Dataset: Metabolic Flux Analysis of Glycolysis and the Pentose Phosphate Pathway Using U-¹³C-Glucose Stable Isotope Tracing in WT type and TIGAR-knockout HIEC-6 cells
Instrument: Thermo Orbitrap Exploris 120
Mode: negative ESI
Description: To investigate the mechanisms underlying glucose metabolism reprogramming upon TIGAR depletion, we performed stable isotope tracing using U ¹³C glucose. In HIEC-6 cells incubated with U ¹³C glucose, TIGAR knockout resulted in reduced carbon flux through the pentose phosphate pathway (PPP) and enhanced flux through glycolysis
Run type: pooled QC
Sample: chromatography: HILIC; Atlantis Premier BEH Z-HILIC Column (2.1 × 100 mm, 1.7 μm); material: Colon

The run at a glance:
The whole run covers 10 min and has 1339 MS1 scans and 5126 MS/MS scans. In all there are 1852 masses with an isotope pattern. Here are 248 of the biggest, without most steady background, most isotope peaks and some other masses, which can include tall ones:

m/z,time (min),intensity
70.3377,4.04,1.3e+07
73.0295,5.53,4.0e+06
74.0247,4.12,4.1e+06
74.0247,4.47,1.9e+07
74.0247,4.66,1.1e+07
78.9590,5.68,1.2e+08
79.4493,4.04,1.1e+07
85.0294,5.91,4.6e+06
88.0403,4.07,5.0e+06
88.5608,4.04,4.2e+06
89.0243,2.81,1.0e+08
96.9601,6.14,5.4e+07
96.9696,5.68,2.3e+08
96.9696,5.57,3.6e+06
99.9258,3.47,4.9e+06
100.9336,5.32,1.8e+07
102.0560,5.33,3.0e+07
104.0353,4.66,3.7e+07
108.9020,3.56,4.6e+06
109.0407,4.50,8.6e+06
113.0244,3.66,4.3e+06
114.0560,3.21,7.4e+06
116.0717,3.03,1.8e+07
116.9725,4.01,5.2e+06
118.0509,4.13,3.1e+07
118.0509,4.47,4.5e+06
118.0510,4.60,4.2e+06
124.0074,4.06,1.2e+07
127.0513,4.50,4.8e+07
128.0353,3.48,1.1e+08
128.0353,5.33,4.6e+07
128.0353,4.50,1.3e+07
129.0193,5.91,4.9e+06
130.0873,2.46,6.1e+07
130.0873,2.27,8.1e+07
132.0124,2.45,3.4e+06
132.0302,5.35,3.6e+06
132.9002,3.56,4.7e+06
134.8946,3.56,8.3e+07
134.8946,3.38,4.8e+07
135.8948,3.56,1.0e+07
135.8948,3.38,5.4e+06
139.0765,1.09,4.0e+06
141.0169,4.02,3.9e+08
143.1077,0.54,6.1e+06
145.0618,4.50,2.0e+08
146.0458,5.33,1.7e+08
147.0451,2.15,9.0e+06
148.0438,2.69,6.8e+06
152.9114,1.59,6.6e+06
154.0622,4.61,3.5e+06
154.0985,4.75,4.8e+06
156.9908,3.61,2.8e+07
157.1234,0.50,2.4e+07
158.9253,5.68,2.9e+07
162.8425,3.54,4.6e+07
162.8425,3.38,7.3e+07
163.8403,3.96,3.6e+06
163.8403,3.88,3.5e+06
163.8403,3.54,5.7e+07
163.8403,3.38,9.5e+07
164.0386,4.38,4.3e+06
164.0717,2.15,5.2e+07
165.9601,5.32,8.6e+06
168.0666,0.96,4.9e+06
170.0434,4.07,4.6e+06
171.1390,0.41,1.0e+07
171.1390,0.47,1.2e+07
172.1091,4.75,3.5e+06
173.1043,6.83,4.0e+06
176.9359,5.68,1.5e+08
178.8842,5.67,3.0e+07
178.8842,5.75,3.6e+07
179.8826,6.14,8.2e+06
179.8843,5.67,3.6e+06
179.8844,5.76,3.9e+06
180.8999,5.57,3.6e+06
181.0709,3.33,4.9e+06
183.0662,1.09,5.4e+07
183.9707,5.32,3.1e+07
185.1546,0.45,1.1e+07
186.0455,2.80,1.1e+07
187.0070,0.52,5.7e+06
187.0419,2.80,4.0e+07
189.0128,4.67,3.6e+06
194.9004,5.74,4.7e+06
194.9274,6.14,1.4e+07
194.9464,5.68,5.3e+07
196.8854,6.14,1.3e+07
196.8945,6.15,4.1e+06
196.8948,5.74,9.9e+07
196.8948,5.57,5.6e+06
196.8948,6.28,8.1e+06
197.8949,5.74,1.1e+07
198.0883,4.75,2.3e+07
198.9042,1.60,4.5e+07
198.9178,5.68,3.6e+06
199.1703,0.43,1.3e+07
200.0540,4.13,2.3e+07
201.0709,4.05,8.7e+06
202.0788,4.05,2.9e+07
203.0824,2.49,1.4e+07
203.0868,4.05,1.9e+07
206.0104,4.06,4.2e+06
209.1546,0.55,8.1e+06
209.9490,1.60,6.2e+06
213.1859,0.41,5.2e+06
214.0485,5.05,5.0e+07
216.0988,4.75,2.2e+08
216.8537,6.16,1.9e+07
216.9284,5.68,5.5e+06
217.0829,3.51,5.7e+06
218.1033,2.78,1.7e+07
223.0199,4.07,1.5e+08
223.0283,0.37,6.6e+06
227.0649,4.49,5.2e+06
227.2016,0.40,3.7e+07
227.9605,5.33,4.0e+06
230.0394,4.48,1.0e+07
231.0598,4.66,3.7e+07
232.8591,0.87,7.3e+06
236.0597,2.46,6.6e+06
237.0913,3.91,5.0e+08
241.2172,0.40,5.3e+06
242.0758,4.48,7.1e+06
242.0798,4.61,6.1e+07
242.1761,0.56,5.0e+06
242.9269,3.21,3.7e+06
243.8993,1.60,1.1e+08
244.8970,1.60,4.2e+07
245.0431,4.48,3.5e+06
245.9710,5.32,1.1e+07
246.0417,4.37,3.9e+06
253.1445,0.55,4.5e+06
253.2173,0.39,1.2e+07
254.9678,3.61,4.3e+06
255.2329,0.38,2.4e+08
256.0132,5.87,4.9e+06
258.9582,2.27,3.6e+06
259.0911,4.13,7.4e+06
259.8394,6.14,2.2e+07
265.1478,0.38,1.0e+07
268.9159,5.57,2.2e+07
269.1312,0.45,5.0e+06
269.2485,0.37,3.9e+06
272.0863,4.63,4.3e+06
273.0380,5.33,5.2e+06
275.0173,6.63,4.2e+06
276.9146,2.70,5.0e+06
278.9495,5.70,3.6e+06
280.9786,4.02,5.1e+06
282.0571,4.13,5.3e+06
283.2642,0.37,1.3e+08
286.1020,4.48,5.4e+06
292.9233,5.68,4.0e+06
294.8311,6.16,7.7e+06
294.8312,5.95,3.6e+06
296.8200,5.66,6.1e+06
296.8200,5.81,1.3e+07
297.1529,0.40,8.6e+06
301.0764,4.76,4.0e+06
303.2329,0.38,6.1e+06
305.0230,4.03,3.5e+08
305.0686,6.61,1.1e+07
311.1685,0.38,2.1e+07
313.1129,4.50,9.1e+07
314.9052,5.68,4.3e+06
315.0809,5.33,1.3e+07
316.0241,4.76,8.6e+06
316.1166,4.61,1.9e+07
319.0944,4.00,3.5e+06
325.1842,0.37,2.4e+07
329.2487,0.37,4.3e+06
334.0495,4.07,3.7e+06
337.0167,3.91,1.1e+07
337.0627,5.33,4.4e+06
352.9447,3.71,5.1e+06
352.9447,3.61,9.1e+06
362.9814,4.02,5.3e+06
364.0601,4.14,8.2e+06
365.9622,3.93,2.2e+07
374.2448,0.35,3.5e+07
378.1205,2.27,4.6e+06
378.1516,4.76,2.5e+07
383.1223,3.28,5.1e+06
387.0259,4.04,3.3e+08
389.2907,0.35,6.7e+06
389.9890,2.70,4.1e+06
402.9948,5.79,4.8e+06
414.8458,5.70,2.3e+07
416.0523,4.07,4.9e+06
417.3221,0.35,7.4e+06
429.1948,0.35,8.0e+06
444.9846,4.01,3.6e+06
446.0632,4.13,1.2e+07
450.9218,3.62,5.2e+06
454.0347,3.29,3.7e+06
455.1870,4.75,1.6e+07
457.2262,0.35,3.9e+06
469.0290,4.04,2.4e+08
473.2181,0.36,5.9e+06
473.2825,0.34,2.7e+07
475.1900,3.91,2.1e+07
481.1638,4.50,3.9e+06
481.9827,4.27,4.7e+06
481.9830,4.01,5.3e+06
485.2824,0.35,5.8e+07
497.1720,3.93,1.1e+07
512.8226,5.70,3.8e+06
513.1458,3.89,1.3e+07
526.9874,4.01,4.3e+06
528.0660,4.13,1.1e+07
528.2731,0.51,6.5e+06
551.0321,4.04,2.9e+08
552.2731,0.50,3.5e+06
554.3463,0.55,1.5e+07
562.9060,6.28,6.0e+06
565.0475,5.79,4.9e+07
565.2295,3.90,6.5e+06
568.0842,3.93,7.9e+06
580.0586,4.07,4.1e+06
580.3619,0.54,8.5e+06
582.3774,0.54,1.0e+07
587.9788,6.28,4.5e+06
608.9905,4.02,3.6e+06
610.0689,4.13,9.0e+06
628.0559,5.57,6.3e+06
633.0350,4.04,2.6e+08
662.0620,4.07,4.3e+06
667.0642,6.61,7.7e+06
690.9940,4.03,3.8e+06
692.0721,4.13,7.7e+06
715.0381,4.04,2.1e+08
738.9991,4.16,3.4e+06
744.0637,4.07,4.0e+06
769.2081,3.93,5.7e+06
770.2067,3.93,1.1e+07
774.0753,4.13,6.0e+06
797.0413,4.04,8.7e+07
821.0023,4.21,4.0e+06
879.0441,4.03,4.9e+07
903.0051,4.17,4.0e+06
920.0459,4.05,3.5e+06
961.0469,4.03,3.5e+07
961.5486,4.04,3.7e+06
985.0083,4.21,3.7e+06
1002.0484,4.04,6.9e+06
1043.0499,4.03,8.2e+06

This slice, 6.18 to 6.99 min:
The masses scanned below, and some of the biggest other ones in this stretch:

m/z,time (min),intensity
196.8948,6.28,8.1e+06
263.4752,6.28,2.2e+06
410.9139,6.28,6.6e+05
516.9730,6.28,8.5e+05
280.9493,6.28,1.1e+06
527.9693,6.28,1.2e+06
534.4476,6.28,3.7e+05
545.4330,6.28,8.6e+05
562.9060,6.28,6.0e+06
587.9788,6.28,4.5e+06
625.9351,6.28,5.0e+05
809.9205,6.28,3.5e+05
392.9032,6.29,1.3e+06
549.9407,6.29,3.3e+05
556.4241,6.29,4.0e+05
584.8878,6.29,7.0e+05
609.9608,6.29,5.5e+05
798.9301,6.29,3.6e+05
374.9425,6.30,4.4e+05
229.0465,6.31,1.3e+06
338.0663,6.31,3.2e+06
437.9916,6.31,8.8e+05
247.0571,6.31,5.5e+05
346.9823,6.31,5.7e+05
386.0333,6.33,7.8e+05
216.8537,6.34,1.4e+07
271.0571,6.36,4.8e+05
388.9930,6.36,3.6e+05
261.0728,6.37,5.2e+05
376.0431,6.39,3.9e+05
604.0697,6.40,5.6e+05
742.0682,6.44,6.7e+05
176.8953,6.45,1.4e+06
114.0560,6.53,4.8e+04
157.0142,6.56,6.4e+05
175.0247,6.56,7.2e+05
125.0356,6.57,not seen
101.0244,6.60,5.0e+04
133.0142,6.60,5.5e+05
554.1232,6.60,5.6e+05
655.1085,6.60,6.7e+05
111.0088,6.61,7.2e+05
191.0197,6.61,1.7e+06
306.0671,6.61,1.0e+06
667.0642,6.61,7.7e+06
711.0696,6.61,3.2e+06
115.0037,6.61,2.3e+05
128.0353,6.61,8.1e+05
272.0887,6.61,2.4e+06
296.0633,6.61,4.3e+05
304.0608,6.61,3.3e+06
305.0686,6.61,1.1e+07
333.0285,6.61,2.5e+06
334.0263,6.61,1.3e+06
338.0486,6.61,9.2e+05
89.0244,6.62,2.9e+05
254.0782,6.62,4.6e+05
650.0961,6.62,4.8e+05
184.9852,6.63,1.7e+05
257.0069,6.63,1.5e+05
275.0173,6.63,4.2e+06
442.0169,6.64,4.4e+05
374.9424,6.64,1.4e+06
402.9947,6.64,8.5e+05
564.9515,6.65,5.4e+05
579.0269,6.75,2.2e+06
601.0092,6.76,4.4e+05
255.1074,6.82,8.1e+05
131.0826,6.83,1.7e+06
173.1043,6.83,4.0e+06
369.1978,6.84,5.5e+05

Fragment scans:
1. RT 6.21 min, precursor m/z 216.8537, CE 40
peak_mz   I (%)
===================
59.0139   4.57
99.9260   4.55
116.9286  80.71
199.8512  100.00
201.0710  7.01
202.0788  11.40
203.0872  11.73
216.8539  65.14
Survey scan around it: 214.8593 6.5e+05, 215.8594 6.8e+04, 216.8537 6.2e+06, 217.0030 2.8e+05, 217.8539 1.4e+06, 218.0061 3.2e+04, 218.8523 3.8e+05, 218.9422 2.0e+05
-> Likely inorganic or metal-containing ion. This scan alone may not settle the call.

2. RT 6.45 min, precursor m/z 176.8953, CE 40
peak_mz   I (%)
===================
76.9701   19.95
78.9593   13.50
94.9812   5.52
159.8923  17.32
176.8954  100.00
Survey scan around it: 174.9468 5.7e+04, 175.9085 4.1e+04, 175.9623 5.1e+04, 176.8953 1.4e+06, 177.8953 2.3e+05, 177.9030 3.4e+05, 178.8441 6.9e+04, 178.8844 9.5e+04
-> Likely inorganic or metal-containing ion.

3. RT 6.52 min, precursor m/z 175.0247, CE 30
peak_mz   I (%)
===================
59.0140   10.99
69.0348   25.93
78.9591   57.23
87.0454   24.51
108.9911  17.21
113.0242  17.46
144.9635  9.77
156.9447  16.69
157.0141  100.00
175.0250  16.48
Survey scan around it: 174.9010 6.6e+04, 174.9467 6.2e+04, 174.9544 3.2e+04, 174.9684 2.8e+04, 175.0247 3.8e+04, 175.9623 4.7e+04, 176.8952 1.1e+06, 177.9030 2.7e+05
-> Ion C6H7O6-, likely [M-H]- of C6H8O6; structure open.
Possible structures for C6H8O6 [M-H]- (probability): Tricarballylic acid, O=C(O)CC(CC(=O)O)C(=O)O: 0.26 | not listed: 0.74
Peak formulas, by exact mass: 59.0140 C2H3O2- (C4H4O4 lost) | 69.0348 C4H5O- (C2H2O5 lost) | 87.0454 C4H7O2- (C2O4 lost) | 113.0242 C5H5O3- (CH2O3 lost) | 157.0141 C6H5O5- (H2O lost) | 175.0250 precursor

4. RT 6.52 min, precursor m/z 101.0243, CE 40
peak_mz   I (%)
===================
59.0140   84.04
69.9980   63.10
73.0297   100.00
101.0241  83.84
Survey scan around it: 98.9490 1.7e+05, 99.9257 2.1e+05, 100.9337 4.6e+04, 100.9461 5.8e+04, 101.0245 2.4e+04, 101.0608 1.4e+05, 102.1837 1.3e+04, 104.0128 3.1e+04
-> The ion is C4H5O3-. Possibly formed in the source.
Peak formulas, by exact mass: 59.0140 C2H3O2- (C2H2O lost) | 73.0297 C3H5O2- (CO lost) | 101.0241 precursor

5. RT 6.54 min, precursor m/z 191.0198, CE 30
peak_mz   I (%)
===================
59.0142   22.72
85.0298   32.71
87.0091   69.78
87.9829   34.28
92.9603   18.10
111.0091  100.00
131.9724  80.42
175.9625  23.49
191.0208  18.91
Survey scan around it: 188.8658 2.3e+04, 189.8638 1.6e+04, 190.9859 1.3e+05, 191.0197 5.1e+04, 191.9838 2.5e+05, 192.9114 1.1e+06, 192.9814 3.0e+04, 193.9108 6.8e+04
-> The ion is C6H7O7-. Class: Carboxylic acids and derivatives.
Peak formulas, by exact mass: 59.0142 C2H3O2- (C4H4O5 lost) | 85.0298 C4H5O2- (C2H2O5 lost) | 87.0091 C3H3O3- (C3H4O4 lost) | 111.0091 C5H3O3- (CH4O4 lost) | 191.0208 precursor

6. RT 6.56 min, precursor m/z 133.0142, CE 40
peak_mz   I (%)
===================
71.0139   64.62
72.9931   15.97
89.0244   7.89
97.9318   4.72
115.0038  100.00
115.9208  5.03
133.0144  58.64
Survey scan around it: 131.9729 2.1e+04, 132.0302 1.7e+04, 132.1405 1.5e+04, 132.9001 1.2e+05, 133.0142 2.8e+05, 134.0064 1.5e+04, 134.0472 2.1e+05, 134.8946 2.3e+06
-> The ion is C4H5O5-. Class: Hydroxy acids and derivatives.
Peak formulas, by exact mass: 71.0139 C3H3O2- (CH2O3 lost) | 72.9931 C2HO3- (C2H4O2 lost) | 89.0244 C3H5O3- (CO2 lost) | 115.0038 C4H3O4- (H2O lost) | 133.0144 precursor

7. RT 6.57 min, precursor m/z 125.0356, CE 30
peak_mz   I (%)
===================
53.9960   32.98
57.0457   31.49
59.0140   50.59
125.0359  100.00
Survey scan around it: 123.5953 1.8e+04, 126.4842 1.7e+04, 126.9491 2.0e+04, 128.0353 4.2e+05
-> Ion C5H5N2O2-, likely [M-H]- of C5H6N2O2; structure open.
Peak formulas, by exact mass: 59.0140 C2H3O2- (C3H2N2 lost) | 125.0359 precursor

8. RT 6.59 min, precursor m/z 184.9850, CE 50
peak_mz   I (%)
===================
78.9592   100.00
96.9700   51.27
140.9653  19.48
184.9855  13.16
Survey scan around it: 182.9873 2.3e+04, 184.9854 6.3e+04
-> Ion C3H6O7P-, likely [M-H]- of C3H7O7P; structure open.
Peak formulas, by exact mass: 78.9592 O3P- (C3H6O4 lost) | 96.9700 H2O4P- (C3H4O3 lost) | 184.9855 precursor

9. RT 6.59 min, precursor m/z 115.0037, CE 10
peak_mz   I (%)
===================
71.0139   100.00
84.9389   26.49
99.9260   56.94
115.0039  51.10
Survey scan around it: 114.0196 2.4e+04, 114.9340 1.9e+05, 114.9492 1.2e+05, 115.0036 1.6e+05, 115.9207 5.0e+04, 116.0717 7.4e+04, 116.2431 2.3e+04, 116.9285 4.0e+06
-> Ion C4H3O4-, likely [M-H]- of C4H4O4; structure open.
Possible structures for C4H4O4 [M-H]- (probability): Fumaric acid, O=C(O)C=CC(=O)O: 0.41 | 2-methyl-3-oxooxirane-2-carboxylic acid, CC1(C(=O)O)OC1=O: 0.05 | 3-hydroxy-4-oxobut-2-enoic acid, O=CC(O)=CC(=O)O: 0.05 | not listed: 0.49
Peak formulas, by exact mass: 71.0139 C3H3O2- (CO2 lost) | 115.0039 precursor

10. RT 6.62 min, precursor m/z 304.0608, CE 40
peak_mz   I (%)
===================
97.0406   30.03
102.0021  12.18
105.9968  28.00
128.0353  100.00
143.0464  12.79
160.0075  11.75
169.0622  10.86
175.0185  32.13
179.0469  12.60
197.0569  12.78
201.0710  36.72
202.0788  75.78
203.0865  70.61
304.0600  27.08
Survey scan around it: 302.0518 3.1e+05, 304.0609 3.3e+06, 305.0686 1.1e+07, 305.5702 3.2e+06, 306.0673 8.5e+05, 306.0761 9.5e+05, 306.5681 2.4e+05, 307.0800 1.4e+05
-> Ion C10H14N3O6S-, likely [M-H]- of C10H15N3O6S; structure open. Class: Carboxylic acids and derivatives.
Peak formulas, by exact mass: 97.0406 C4H5N2O- | 102.0021 C3H4NOS- | 105.9968 C2H4NO2S- (C8H10N2O4 lost) | 128.0353 C5H6NO3- (C5H8N2O3S lost) | 143.0464 C5H7N2O3- (C5H7NO3S lost) | 160.0075 C5H6NO3S- (C5H8N2O3 lost) | 169.0622 C7H9N2O3- (C3H5NO3S lost) | 175.0185 C5H7N2O3S- (C5H7NO3 lost) | 179.0469 C8H7N2O3- (C2H7NO3S lost) | 197.0569 C8H9N2O4- (C2H5NO2S lost) | 304.0600 precursor

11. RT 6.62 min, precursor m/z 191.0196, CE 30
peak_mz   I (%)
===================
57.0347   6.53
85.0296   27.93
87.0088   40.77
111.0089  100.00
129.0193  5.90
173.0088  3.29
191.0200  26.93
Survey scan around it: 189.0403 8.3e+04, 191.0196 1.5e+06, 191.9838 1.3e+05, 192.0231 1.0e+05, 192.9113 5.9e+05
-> C6H8O7, seen as [M-H]-. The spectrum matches Citric acid, O=C(O)CC(O)(CC(=O)O)C(=O)O (MSI level 2). Regioisomers cannot be ruled out by MS2.
Peak formulas, by exact mass: 57.0347 C3H5O- (C3H2O6 lost) | 85.0296 C4H5O2- (C2H2O5 lost) | 87.0088 C3H3O3- (C3H4O4 lost) | 111.0089 C5H3O3- (CH4O4 lost) | 129.0193 C5H5O4- (CH2O3 lost) | 173.0088 C6H5O6- (H2O lost) | 191.0200 precursor

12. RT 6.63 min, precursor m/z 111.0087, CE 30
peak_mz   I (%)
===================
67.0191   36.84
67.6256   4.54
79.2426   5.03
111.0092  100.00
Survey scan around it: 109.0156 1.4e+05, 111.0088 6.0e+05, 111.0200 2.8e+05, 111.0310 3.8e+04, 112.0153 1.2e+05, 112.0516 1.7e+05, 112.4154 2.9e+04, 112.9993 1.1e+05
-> Comes out with scan 11, which has this ion among its fragments, so it may be a piece formed before the scan. Without that clue: The ion is C5H3O3-. Possibly formed in the source.
Peak formulas, by exact mass: 67.0191 C4H3O- (CO2 lost) | 111.0092 precursor

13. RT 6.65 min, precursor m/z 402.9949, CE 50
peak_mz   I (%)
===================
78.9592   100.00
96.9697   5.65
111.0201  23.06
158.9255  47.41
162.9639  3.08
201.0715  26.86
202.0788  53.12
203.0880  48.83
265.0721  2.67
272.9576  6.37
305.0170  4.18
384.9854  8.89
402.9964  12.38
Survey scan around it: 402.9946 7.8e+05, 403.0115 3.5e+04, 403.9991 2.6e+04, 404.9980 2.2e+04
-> [M-H]- of C9H14N2O12P2, probably Uridine 5'-diphosphate, O=c1ccn(C2OC(COP(=O)(O)OP(=O)(O)O)C(O)C2O)c(=O)[nH]1.

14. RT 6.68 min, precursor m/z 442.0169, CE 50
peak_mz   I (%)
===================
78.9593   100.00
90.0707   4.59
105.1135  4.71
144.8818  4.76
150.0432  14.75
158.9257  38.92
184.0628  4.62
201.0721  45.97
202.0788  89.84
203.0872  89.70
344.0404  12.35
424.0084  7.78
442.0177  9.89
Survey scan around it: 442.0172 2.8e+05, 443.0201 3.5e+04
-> Neutral losses: H3PO4 to 344.0404. Formula candidates: C16H13NO12P-, score 0.24. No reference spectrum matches.

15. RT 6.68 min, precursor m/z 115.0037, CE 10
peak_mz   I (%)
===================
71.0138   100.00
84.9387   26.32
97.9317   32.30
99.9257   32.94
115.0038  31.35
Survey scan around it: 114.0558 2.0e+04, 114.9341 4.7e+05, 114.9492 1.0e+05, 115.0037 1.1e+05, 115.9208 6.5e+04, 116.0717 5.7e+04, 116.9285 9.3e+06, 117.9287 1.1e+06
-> Ion C4H3O4-, likely [M-H]- of C4H4O4; structure open.
Possible structures for C4H4O4 [M-H]- (probability): Fumaric acid, O=C(O)C=CC(=O)O: 0.48 | 2-methyl-3-oxooxirane-2-carboxylic acid, CC1(C(=O)O)OC1=O: 0.07 | 3-hydroxy-4-oxobut-2-enoic acid, O=CC(O)=CC(=O)O: 0.06 | not listed: 0.39
Peak formulas, by exact mass: 71.0138 C3H3O2- (CO2 lost) | 115.0038 precursor

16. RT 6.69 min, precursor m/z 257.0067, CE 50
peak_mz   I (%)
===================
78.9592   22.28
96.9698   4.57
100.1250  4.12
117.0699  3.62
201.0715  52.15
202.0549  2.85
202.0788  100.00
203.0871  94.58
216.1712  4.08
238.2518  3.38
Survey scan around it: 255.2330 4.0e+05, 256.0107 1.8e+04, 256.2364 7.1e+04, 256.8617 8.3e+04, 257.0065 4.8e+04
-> Ion formula probably C6H10O9P-. This ion alone may not settle the call. Much of the strong signal is not assigned to this ion. The spectrum may be mixed.

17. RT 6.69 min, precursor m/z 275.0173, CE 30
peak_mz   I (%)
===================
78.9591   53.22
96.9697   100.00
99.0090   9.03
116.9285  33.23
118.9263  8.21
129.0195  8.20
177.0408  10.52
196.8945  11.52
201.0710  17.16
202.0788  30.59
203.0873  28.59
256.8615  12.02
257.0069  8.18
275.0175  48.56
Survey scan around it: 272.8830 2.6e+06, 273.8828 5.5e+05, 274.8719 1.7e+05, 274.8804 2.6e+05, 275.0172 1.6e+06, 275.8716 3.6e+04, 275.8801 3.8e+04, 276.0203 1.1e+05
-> Ion formula probably C6H12O10P-. The call may need more than this one scan.
Possible structures for C6H13O10P [M-H]- (probability): 6-phosphogluconic acid, O=C(O)C(O)C(O)C(O)C(O)COP(=O)(O)O: 0.17 | 2,3,4,6-tetrahydroxy-5-phosphonooxyhexanoic acid, O=C(O)C(O)C(O)C(O)C(CO)OP(=O)(O)O: 0.07 | 3,4,5,6-tetrahydroxy-2-phosphonooxyhexanoic acid, O=C(O)C(OP(=O)(O)O)C(O)C(O)C(O)CO: 0.04 | 2-Carboxyarabinitol 5-phosphate, O=C(O)C(O)(CO)C(O)C(O)COP(=O)(O)O: 0.03 | phospho gluconate, O=C(OP(=O)(O)O)C(O)C(O)C(O)C(O)CO: 0.03 | not listed: 0.66
Peak formulas, by exact mass: 78.9591 O3P- (C6H12O7 lost) | 96.9697 H2O4P- (C6H10O6 lost) | 99.0090 C4H3O3- | 129.0195 C5H5O4- | 177.0408 C6H9O6- (H3PO4 lost) | 257.0069 C6H10O9P- (H2O lost) | 275.0175 precursor

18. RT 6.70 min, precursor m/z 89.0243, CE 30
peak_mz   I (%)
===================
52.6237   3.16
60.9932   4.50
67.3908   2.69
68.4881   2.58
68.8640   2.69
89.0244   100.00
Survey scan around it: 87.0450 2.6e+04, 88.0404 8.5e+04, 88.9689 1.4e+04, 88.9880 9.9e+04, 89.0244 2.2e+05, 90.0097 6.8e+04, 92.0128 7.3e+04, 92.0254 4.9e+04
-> The ion is C3H5O3-. This scan alone may not settle the call.

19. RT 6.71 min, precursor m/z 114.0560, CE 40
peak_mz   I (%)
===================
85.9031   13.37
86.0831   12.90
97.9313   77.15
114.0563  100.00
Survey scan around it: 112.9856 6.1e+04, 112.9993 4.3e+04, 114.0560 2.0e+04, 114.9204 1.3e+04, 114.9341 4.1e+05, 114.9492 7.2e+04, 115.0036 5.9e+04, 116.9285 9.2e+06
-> Ion formula probably C5H8NO2-. Much of the strong signal is not assigned to this ion.

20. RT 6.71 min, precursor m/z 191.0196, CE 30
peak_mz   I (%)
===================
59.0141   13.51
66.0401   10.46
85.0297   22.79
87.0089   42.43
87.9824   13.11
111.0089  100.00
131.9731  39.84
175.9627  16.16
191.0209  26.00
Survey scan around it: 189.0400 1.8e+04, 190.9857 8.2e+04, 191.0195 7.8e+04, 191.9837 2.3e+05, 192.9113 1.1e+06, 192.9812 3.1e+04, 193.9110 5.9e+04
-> Tentatively Citric acid, O=C(O)CC(O)(CC(=O)O)C(=O)O or a related isomer (C6H8O7, [M-H]-). Class: Carboxylic acids and derivatives. The spectrum may be mixed.
Possible structures for C6H8O7 [M-H]- (probability): Citric acid, O=C(O)CC(O)(CC(=O)O)C(=O)O: 0.42 | not listed: 0.58
Peak formulas, by exact mass: 59.0141 C2H3O2- (C4H4O5 lost) | 85.0297 C4H5O2- (C2H2O5 lost) | 87.0089 C3H3O3- (C3H4O4 lost) | 111.0089 C5H3O3- (CH4O4 lost) | 191.0209 precursor

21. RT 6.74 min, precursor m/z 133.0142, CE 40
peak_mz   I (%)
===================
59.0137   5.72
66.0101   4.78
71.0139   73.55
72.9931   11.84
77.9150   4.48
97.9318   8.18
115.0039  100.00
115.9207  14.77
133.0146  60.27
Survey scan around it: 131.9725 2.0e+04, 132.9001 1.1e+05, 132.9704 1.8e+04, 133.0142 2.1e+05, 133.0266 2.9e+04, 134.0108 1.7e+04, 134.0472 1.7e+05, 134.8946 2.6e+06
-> The ion is C4H5O5-.
Peak formulas, by exact mass: 59.0137 C2H3O2- (C2H2O3 lost) | 71.0139 C3H3O2- (CH2O3 lost) | 72.9931 C2HO3- (C2H4O2 lost) | 115.0039 C4H3O4- (H2O lost) | 133.0146 precursor

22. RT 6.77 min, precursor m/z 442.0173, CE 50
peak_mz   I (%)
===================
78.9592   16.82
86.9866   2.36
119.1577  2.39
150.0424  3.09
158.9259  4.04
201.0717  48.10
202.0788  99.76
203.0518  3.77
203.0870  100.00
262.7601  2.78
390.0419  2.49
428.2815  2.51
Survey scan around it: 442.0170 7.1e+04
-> Likely copper adduct ion: CuC14H19O12-.

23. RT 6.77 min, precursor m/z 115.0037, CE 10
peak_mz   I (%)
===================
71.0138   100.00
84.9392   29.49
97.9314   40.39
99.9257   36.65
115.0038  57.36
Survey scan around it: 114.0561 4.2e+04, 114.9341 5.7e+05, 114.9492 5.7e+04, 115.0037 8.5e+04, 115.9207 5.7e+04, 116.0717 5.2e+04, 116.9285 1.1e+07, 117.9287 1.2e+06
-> Ion C4H3O4-, likely [M-H]- of C4H4O4; structure open. The spectrum may be mixed.

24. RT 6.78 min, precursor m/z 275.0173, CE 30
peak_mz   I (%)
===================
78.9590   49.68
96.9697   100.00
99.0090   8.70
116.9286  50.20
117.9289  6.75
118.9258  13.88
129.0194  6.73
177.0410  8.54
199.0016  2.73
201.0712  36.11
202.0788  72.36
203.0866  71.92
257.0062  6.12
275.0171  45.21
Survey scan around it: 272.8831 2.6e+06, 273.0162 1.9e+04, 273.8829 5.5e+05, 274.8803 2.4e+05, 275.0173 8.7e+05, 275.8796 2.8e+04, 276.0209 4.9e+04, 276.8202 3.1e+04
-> [M-H]- of C6H13O10P, probably 6-phosphogluconic acid, O=C(O)C(O)C(O)C(O)C(O)COP(=O)(O)O. Much of the strong signal is not assigned to this ion.

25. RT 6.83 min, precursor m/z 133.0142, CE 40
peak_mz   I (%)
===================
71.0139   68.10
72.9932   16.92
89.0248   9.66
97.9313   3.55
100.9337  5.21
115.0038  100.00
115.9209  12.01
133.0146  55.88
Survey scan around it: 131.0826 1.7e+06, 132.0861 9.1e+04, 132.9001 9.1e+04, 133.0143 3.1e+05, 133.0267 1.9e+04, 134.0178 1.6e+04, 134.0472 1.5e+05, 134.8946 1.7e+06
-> The ion is C4H5O5-.
Peak formulas, by exact mass: 71.0139 C3H3O2- (CH2O3 lost) | 72.9932 C2HO3- (C2H4O2 lost) | 89.0248 C3H5O3- (CO2 lost) | 115.0038 C4H3O4- (H2O lost) | 133.0146 precursor

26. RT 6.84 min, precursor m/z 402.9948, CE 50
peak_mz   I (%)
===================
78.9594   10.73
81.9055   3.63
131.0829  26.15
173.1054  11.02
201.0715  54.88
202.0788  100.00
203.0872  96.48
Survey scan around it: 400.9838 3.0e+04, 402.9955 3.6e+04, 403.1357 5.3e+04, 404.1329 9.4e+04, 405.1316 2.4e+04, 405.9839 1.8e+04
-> The ion is C9H13N2O12P2-. This scan alone may not settle the call. Much of the strong signal is not assigned to this ion. The spectrum may be mixed.

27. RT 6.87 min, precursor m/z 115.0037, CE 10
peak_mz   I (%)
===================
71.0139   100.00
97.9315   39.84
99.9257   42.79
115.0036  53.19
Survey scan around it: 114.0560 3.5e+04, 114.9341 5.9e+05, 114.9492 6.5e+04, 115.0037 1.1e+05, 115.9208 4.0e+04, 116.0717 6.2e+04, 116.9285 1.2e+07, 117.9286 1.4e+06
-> Ion C4H3O4-, likely [M-H]- of C4H4O4; structure open.
Possible structures for C4H4O4 [M-H]- (probability): Fumaric acid, O=C(O)C=CC(=O)O: 0.29 | 2-formyl-3-hydroxyprop-2-enoic acid, O=CC(=CO)C(=O)O: 0.06 | 3-hydroxy-4-oxobut-2-enoic acid, O=CC(O)=CC(=O)O: 0.04 | 2-methylidenepropanedioic acid, C=C(C(=O)O)C(=O)O: 0.03 | not listed: 0.58
Peak formulas, by exact mass: 71.0139 C3H3O2- (CO2 lost) | 115.0036 precursor

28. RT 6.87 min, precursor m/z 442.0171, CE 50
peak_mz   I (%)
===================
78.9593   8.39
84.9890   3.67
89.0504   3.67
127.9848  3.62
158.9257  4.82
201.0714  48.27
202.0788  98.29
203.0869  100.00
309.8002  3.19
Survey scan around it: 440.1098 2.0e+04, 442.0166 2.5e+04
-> Likely copper adduct ion: CuC14H19O12-.

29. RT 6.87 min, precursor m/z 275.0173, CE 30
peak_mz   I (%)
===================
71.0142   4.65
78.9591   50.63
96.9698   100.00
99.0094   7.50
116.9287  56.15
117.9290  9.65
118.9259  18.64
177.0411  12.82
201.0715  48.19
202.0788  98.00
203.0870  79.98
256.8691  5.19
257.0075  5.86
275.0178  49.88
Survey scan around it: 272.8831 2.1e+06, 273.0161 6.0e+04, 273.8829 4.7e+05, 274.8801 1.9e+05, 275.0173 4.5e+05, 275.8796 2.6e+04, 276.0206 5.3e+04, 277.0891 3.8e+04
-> [M-H]- of C6H13O10P, probably 6-phosphogluconic acid, O=C(O)C(O)C(O)C(O)C(O)COP(=O)(O)O. Much of the strong signal is not assigned to this ion.

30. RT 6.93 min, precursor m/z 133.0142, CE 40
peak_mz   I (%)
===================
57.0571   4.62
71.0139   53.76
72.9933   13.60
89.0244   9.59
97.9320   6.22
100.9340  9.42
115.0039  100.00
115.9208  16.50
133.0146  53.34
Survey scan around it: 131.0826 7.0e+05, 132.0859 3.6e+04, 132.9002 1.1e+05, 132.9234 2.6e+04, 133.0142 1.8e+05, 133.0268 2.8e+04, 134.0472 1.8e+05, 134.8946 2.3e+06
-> The ion is C4H5O5-. This scan alone may not settle the call.
Peak formulas, by exact mass: 71.0139 C3H3O2- (CH2O3 lost) | 72.9933 C2HO3- (C2H4O2 lost) | 89.0244 C3H5O3- (CO2 lost) | 115.0039 C4H3O4- (H2O lost) | 133.0146 precursor

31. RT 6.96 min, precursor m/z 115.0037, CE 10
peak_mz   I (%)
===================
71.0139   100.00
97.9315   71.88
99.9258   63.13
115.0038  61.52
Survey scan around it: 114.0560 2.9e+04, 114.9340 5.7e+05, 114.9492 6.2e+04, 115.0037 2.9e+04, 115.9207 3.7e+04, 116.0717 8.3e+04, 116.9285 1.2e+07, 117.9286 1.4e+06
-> Ion C4H3O4-, likely [M-H]- of C4H4O4; structure open. The spectrum may be mixed.

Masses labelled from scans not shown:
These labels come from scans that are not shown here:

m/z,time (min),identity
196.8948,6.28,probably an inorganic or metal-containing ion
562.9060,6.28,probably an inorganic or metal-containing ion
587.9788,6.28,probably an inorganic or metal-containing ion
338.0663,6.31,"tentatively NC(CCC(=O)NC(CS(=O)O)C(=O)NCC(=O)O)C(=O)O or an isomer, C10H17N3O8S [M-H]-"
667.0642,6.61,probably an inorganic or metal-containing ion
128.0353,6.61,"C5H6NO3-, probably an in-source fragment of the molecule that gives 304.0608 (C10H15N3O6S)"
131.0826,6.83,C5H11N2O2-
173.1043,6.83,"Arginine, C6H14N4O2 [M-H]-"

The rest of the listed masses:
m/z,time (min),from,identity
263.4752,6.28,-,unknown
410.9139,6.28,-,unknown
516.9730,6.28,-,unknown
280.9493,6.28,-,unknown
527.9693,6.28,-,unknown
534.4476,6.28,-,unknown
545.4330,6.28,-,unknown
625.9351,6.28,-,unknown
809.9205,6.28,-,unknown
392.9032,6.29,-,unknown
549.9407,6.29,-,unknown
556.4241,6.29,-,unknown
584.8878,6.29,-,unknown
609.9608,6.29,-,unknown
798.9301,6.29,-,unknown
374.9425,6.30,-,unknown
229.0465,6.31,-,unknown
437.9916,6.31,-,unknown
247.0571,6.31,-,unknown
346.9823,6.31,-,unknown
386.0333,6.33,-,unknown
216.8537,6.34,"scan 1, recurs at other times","probably an inorganic or metal-containing ion (perhaps background, or a peak's tail)"
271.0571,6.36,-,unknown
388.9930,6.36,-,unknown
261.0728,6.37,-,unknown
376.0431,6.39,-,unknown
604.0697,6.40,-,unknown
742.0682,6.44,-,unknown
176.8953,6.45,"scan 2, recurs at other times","probably an inorganic or metal-containing ion (perhaps background, or a peak's tail)"
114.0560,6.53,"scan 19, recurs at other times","tentatively C5H8NO2- (the spectrum may be mixed) (perhaps background, or a peak's tail)"
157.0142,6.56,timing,probably [M-H-H2O]- of the molecule that gives 175.0247 (C6H8O6)
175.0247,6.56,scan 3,probably C6H8O6 [M-H]-
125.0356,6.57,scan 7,"probably C5H6N2O2 [M-H]- (not in the survey scan, so doubtful)"
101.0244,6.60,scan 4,C4H5O3-
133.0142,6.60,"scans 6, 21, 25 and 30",C4H5O5-
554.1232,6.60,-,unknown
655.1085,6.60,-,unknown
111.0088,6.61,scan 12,probably C5H3O3-
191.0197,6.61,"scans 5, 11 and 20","putatively Citric acid, C6H8O7 [M-H]-"
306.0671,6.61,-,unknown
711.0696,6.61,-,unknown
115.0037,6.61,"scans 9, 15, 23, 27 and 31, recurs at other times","probably C4H4O4 [M-H]- (perhaps background, or a peak's tail)"
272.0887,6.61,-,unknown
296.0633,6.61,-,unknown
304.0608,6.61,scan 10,probably C10H15N3O6S [M-H]-
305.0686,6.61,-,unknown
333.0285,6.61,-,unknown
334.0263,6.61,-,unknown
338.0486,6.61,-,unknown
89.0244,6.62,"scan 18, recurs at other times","probably C3H5O3- (perhaps background, or a peak's tail)"
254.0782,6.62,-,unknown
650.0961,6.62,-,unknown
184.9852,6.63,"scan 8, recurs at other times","probably C3H7O7P [M-H]- (perhaps background, or a peak's tail)"
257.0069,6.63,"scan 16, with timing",probably [M-H-H2O]- of the molecule that gives 275.0173 (likely 6-phosphogluconic acid)
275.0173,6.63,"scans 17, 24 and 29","likely 6-phosphogluconic acid, C6H13O10P [M-H]- (the spectrum may be mixed)"
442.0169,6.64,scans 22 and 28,probably a copper adduct ion
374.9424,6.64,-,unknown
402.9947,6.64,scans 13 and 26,"likely Uridine 5'-diphosphate, C9H14N2O12P2 [M-H]-"
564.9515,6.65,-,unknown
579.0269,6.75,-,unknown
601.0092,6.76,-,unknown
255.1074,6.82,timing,probably [M-H+CH3COONa]- of the molecule that gives 173.1043 (Arginine)
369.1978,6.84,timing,probably [2M+Na-2H]- of the molecule that gives 173.1043 (Arginine)

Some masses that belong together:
- At 6.56 min, 2 masses probably come from one molecule, C6H8O6: 175.0247 [M-H]- and 157.0142 [M-H-H2O]-.
- At 6.61 min, 2 masses probably come from one molecule, C10H15N3O6S: 304.0608 [M-H]- and 128.0353 fragment.
- At 6.63 min, 2 masses probably come from one molecule, likely 6-phosphogluconic acid (C6H13O10P): 275.0173 [M-H]- and 257.0069 [M-H-H2O]-.
- At 6.83 min, 3 masses probably come from one molecule, Arginine (C6H14N4O2): 173.1043 [M-H]-, 255.1074 [M-H+CH3COONa]- and 369.1978 [2M+Na-2H]-.